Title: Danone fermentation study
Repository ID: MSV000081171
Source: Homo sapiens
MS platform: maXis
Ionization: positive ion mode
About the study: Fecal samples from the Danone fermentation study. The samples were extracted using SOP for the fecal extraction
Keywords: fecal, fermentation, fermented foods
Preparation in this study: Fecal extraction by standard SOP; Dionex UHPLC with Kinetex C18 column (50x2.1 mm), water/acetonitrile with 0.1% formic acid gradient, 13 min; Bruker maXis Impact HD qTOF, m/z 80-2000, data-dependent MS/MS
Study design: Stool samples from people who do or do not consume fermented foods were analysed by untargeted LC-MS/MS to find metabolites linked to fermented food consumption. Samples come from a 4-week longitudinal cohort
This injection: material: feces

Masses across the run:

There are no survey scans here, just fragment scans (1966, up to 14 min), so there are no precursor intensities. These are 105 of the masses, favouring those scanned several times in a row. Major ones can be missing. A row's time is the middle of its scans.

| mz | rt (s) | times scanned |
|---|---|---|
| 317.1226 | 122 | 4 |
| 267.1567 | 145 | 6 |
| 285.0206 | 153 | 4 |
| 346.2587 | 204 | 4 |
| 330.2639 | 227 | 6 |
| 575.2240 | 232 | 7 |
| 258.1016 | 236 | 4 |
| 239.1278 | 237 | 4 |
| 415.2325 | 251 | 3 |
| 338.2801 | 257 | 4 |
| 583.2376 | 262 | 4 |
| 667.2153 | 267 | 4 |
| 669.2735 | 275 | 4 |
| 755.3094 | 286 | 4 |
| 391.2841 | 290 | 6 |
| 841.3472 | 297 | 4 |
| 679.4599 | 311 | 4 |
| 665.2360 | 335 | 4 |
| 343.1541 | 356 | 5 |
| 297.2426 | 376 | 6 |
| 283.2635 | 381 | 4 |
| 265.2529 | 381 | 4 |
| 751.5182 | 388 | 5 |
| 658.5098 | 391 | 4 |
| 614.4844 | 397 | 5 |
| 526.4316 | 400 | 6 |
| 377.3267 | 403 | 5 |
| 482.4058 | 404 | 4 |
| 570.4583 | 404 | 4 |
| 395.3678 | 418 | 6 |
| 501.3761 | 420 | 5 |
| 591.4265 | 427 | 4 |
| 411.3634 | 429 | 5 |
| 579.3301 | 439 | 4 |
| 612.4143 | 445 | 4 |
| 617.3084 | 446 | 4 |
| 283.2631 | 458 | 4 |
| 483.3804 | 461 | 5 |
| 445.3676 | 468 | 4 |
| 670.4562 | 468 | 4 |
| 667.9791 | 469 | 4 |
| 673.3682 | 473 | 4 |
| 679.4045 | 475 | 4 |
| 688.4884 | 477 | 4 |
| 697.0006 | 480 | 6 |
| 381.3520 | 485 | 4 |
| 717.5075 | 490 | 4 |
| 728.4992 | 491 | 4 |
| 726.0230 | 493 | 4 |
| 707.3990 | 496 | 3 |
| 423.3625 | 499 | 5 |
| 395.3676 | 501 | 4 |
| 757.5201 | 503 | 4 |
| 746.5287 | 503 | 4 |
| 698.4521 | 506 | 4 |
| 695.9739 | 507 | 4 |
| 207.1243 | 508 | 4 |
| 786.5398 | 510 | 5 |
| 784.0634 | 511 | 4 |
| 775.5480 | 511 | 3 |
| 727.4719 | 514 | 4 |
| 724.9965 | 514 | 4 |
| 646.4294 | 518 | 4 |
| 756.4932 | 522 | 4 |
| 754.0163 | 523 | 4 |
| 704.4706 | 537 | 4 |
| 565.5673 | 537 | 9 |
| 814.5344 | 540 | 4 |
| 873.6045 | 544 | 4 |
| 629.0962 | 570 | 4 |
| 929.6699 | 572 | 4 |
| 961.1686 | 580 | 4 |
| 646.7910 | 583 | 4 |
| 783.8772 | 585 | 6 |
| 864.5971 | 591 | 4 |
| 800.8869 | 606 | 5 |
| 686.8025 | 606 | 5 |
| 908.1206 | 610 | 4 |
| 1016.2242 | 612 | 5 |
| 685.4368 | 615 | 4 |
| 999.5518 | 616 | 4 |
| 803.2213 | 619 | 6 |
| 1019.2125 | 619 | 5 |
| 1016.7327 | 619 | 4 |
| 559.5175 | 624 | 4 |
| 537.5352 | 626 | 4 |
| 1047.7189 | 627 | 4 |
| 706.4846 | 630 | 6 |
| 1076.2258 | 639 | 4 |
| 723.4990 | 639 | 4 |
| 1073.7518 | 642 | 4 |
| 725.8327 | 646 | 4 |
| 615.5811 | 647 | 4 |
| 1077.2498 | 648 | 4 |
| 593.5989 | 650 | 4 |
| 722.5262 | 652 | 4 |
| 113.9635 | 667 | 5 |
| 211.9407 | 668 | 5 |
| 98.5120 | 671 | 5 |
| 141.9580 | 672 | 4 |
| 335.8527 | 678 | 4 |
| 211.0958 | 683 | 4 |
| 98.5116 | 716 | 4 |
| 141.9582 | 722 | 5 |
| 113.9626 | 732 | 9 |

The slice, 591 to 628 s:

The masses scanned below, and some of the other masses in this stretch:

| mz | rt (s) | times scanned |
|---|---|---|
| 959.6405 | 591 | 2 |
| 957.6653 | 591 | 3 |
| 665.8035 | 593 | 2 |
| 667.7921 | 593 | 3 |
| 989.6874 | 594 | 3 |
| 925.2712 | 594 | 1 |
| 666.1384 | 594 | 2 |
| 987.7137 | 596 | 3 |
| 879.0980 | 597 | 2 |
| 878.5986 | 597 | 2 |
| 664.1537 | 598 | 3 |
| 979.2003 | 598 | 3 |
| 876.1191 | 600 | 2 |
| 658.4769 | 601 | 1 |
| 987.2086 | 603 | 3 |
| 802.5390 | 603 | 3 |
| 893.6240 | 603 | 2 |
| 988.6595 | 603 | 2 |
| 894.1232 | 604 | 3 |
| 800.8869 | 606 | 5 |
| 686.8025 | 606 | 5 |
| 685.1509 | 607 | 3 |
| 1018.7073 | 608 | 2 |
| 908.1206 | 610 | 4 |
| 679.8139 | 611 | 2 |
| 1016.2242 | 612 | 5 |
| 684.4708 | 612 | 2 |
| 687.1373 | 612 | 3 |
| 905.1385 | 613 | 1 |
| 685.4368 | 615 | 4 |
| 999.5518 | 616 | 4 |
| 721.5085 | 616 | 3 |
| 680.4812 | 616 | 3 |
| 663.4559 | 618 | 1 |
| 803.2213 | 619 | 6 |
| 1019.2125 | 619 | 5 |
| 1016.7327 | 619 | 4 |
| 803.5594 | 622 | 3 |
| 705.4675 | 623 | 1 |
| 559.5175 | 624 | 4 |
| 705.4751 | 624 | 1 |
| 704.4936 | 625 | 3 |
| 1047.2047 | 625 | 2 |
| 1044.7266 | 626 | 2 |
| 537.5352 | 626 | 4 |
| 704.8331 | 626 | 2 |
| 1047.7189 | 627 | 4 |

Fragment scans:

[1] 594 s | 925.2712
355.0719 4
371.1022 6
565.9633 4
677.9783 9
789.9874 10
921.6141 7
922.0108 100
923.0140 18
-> Reads as siloxane background ion. A better scan would help confirm this. Confidence 0.93.

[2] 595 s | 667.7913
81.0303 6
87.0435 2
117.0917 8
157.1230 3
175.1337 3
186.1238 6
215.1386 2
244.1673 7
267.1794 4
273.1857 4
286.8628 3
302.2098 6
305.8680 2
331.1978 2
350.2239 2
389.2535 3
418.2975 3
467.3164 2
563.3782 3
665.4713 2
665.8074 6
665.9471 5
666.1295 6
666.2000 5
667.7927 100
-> Reads as inorganic or metal-containing ion. A better scan would help confirm this. Confidence 0.78.

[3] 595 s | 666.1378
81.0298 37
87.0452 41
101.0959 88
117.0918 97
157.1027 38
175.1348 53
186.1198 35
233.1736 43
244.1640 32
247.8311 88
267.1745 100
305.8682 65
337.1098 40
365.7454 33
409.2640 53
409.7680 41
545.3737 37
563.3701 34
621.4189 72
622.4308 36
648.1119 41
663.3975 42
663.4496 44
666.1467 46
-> Reads as inorganic or metal-containing ion. A better scan would help confirm this. Confidence 0.77.

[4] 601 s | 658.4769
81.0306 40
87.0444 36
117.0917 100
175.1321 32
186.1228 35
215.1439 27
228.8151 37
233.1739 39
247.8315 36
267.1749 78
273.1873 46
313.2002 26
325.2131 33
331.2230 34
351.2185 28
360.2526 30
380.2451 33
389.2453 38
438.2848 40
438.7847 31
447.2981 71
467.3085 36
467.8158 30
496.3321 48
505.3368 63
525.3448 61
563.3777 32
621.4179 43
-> By mass alone: 117.0917 C6H13O2+, 87.0444 C4H7O2+.

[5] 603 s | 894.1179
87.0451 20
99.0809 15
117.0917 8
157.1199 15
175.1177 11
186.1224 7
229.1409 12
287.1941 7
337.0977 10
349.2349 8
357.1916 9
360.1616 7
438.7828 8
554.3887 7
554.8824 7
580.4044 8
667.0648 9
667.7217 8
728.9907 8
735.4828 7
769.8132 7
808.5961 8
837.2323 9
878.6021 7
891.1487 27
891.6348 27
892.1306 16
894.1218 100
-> By mass alone: 117.0917 C6H13O2+, 99.0809 C6H11O+.

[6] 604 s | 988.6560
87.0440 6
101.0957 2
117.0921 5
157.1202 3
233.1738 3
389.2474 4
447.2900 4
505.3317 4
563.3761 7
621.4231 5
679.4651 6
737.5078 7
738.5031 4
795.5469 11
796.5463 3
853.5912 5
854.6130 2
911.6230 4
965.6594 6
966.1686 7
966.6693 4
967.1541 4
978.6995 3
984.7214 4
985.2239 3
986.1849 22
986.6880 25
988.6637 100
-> By mass alone: 87.0440 C4H7O2+.

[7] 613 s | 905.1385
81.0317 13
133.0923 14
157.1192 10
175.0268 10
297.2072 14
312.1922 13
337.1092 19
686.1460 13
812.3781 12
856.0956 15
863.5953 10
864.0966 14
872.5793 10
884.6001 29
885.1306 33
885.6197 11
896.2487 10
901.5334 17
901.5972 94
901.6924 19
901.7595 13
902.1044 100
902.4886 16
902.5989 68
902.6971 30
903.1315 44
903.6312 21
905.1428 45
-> Neutral losses: HF to 885.1306.

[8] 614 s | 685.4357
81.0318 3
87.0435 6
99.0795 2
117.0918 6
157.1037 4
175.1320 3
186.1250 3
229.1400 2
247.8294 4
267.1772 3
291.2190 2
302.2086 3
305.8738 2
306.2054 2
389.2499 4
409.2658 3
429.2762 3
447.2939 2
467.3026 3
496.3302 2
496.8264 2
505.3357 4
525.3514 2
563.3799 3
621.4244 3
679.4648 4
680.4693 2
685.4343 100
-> Tentative composition C42H63NaO4P+. Another ion of the same compound would help confirm this.

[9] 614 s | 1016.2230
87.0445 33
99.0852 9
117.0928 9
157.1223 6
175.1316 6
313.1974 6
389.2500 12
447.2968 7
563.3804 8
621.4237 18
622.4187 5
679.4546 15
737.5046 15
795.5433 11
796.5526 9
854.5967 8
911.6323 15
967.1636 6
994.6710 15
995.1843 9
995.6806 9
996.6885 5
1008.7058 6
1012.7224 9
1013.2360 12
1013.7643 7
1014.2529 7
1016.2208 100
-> By mass alone: 157.1223 C9H17O2+, 87.0445 C4H7O2+.

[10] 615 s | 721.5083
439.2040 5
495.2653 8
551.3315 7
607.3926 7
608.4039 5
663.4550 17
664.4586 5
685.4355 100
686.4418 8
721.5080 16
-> Tentative composition C44H70N2O4P+. Another ion of the same compound would help confirm this. Much of the strong signal is not assigned to this ion.

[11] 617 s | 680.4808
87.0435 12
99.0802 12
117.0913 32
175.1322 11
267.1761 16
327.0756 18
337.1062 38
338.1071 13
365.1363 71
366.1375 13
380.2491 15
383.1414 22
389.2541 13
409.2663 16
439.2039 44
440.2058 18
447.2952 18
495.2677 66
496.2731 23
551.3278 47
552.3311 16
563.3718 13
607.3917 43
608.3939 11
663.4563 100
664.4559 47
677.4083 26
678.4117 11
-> Likely Tris(2,4-di-tert-butylphenyl)phosphate, CC(C)(C)c1ccc(OP(=O)(Oc2ccc(C(C)(C)C)cc2C(C)(C)C)Oc2ccc(C(C)(C)C)cc2C(C)(C)C)c(C(C)(C)C)c1 (C42H63O4P, [M+NH4]+).

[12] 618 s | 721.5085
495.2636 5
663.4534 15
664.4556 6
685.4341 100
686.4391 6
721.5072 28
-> Tentative composition C44H70N2O4P+. Another ion of the same compound would help confirm this. Much of the strong signal is not assigned to this ion.

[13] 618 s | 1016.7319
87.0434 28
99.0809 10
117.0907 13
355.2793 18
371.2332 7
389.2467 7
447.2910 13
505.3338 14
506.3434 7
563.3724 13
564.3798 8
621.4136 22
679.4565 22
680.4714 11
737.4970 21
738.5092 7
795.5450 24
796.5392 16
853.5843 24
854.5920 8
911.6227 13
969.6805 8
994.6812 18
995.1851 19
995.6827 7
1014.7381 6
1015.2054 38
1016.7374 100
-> By mass alone: 99.0809 C6H11O+, 87.0434 C4H7O2+.

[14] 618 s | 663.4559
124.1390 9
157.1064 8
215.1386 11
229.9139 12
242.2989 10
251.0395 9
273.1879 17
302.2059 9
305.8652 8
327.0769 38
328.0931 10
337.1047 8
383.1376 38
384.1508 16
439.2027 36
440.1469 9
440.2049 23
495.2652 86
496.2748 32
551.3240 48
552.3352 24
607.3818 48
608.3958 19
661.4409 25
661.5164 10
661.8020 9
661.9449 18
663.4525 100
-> Elutes with scan 11, and the two masses fit one molecule, C42H63O4P, as [M+NH4]+ there and [M+H]+ here. [M+H]+ of C42H63O4P; probably Tris(2,4-di-tert-butylphenyl)phosphate, CC(C)(C)c1ccc(OP(=O)(Oc2ccc(C(C)(C)C)cc2C(C)(C)C)Oc2ccc(C(C)(C)C)cc2C(C)(C)C)c(C(C)(C)C)c1 or a near isomer.

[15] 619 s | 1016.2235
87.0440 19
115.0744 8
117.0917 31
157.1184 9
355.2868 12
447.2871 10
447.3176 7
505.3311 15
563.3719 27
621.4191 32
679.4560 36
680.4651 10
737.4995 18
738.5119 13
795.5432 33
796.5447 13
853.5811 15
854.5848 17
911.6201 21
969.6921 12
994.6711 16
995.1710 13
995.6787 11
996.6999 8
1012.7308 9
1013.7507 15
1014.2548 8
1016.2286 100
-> By mass alone: 117.0917 C6H13O2+, 87.0440 C4H7O2+.

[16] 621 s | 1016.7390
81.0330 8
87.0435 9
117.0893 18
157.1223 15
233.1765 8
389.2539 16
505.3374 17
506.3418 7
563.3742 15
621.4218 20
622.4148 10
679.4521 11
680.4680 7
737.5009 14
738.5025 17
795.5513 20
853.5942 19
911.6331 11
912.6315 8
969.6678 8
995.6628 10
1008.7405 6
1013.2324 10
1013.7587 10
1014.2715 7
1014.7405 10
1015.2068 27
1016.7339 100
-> By mass alone: 157.1223 C9H17O2+, 87.0435 C4H7O2+.

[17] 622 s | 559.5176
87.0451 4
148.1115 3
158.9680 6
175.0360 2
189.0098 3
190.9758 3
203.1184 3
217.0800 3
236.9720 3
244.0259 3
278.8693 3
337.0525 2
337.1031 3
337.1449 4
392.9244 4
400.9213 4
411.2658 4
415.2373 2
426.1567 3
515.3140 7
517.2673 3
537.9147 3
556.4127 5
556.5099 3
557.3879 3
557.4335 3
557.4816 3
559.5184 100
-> Composition C34H68N2NaO2+; not identified further. Another ion of the same compound would help confirm this.

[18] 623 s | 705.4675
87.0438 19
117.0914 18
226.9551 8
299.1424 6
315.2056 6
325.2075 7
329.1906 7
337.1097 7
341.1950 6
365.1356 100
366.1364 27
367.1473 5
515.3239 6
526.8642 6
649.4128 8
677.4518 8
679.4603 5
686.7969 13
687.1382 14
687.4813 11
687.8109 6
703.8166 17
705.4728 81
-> By mass alone: 117.0914 C6H13O2+, 87.0438 C4H7O2+.

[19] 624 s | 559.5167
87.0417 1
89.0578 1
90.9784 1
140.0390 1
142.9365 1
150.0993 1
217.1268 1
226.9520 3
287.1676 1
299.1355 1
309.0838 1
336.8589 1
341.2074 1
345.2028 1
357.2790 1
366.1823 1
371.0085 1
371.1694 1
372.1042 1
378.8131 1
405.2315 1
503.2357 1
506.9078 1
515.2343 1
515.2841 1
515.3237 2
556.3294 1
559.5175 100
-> Tentative composition C34H68N2NaO2+. Another ion of the same compound would help confirm this.

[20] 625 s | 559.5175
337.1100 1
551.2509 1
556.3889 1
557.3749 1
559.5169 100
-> Composition C34H68N2NaO2+; not identified further. Another ion of the same compound would help confirm this.

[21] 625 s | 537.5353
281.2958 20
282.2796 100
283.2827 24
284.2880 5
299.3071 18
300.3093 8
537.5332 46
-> Tentatively N-[2-(hexadecanoylamino)ethyl]hexadecanamide, CCCCCCCCCCCCCCCC(=O)NCCNC(=O)CCCCCCCCCCCCCCC or a related isomer (C34H68N2O2, [M+H]+). A better scan would help confirm this. Confidence 0.70.
Fragment ions:
  281.2958 C18H37N2+
  282.2796 C18H36NO+
  537.5332 precursor

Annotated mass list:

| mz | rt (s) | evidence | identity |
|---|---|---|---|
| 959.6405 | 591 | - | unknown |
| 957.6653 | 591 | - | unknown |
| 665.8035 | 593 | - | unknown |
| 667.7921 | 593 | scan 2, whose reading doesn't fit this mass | unknown |
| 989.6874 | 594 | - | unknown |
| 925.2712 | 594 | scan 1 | probably a siloxane background ion |
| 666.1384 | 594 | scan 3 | probably an inorganic or metal-containing ion |
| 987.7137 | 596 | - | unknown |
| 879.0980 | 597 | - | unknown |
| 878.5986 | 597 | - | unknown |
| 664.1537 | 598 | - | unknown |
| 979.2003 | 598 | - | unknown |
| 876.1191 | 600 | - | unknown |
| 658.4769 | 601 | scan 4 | unknown |
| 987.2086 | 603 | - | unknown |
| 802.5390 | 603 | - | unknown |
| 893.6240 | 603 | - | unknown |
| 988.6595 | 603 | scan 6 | unknown |
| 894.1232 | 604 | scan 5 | unknown |
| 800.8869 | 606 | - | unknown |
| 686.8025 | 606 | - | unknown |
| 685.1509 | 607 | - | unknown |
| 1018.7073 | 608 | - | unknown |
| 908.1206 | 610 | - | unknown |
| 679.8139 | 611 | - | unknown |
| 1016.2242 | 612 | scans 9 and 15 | unknown |
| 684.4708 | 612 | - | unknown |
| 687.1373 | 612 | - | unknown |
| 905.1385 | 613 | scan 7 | unknown |
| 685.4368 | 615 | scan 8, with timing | probably [M+Na]+ of the molecule that gives 663.4559 (likely Tris(2,4-di-tert-butylphenyl)phosphate or an isomer), usually a lab contaminant |
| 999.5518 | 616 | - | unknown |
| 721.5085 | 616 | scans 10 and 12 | tentatively C44H70N2O4P+ (the spectrum may be mixed) |
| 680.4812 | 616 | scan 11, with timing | probably [M+NH4]+ of the molecule that gives 663.4559 (likely Tris(2,4-di-tert-butylphenyl)phosphate or an isomer), usually a lab contaminant |
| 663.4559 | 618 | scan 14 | likely Tris(2,4-di-tert-butylphenyl)phosphate or an isomer, C42H63O4P [M+H]+, usually a lab contaminant |
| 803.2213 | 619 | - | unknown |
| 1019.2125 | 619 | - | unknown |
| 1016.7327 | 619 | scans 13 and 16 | unknown |
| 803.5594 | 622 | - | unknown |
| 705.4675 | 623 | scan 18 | unknown |
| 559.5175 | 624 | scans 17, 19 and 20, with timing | probably [M+Na]+ of the molecule that gives 537.5352 (tentatively N-[2-(hexadecanoylamino)ethyl]hexadecanamide or an isomer), usually a lab contaminant |
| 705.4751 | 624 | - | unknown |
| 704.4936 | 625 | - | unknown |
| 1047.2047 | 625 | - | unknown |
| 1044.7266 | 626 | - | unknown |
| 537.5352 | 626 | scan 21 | tentatively N-[2-(hexadecanoylamino)ethyl]hexadecanamide or an isomer, C34H68N2O2 [M+H]+, usually a lab contaminant |
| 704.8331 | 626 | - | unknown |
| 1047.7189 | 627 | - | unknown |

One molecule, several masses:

- At 618 s, 3 masses probably come from one molecule, likely Tris(2,4-di-tert-butylphenyl)phosphate or an isomer (C42H63O4P), usually a lab contaminant: 663.4559 [M+H]+, 685.4368 [M+Na]+ and 680.4812 [M+NH4]+.
- At 626 s, 2 masses probably come from one molecule, tentatively N-[2-(hexadecanoylamino)ethyl]hexadecanamide or an isomer (C34H68N2O2), usually a lab contaminant: 537.5352 [M+H]+ and 559.5175 [M+Na]+.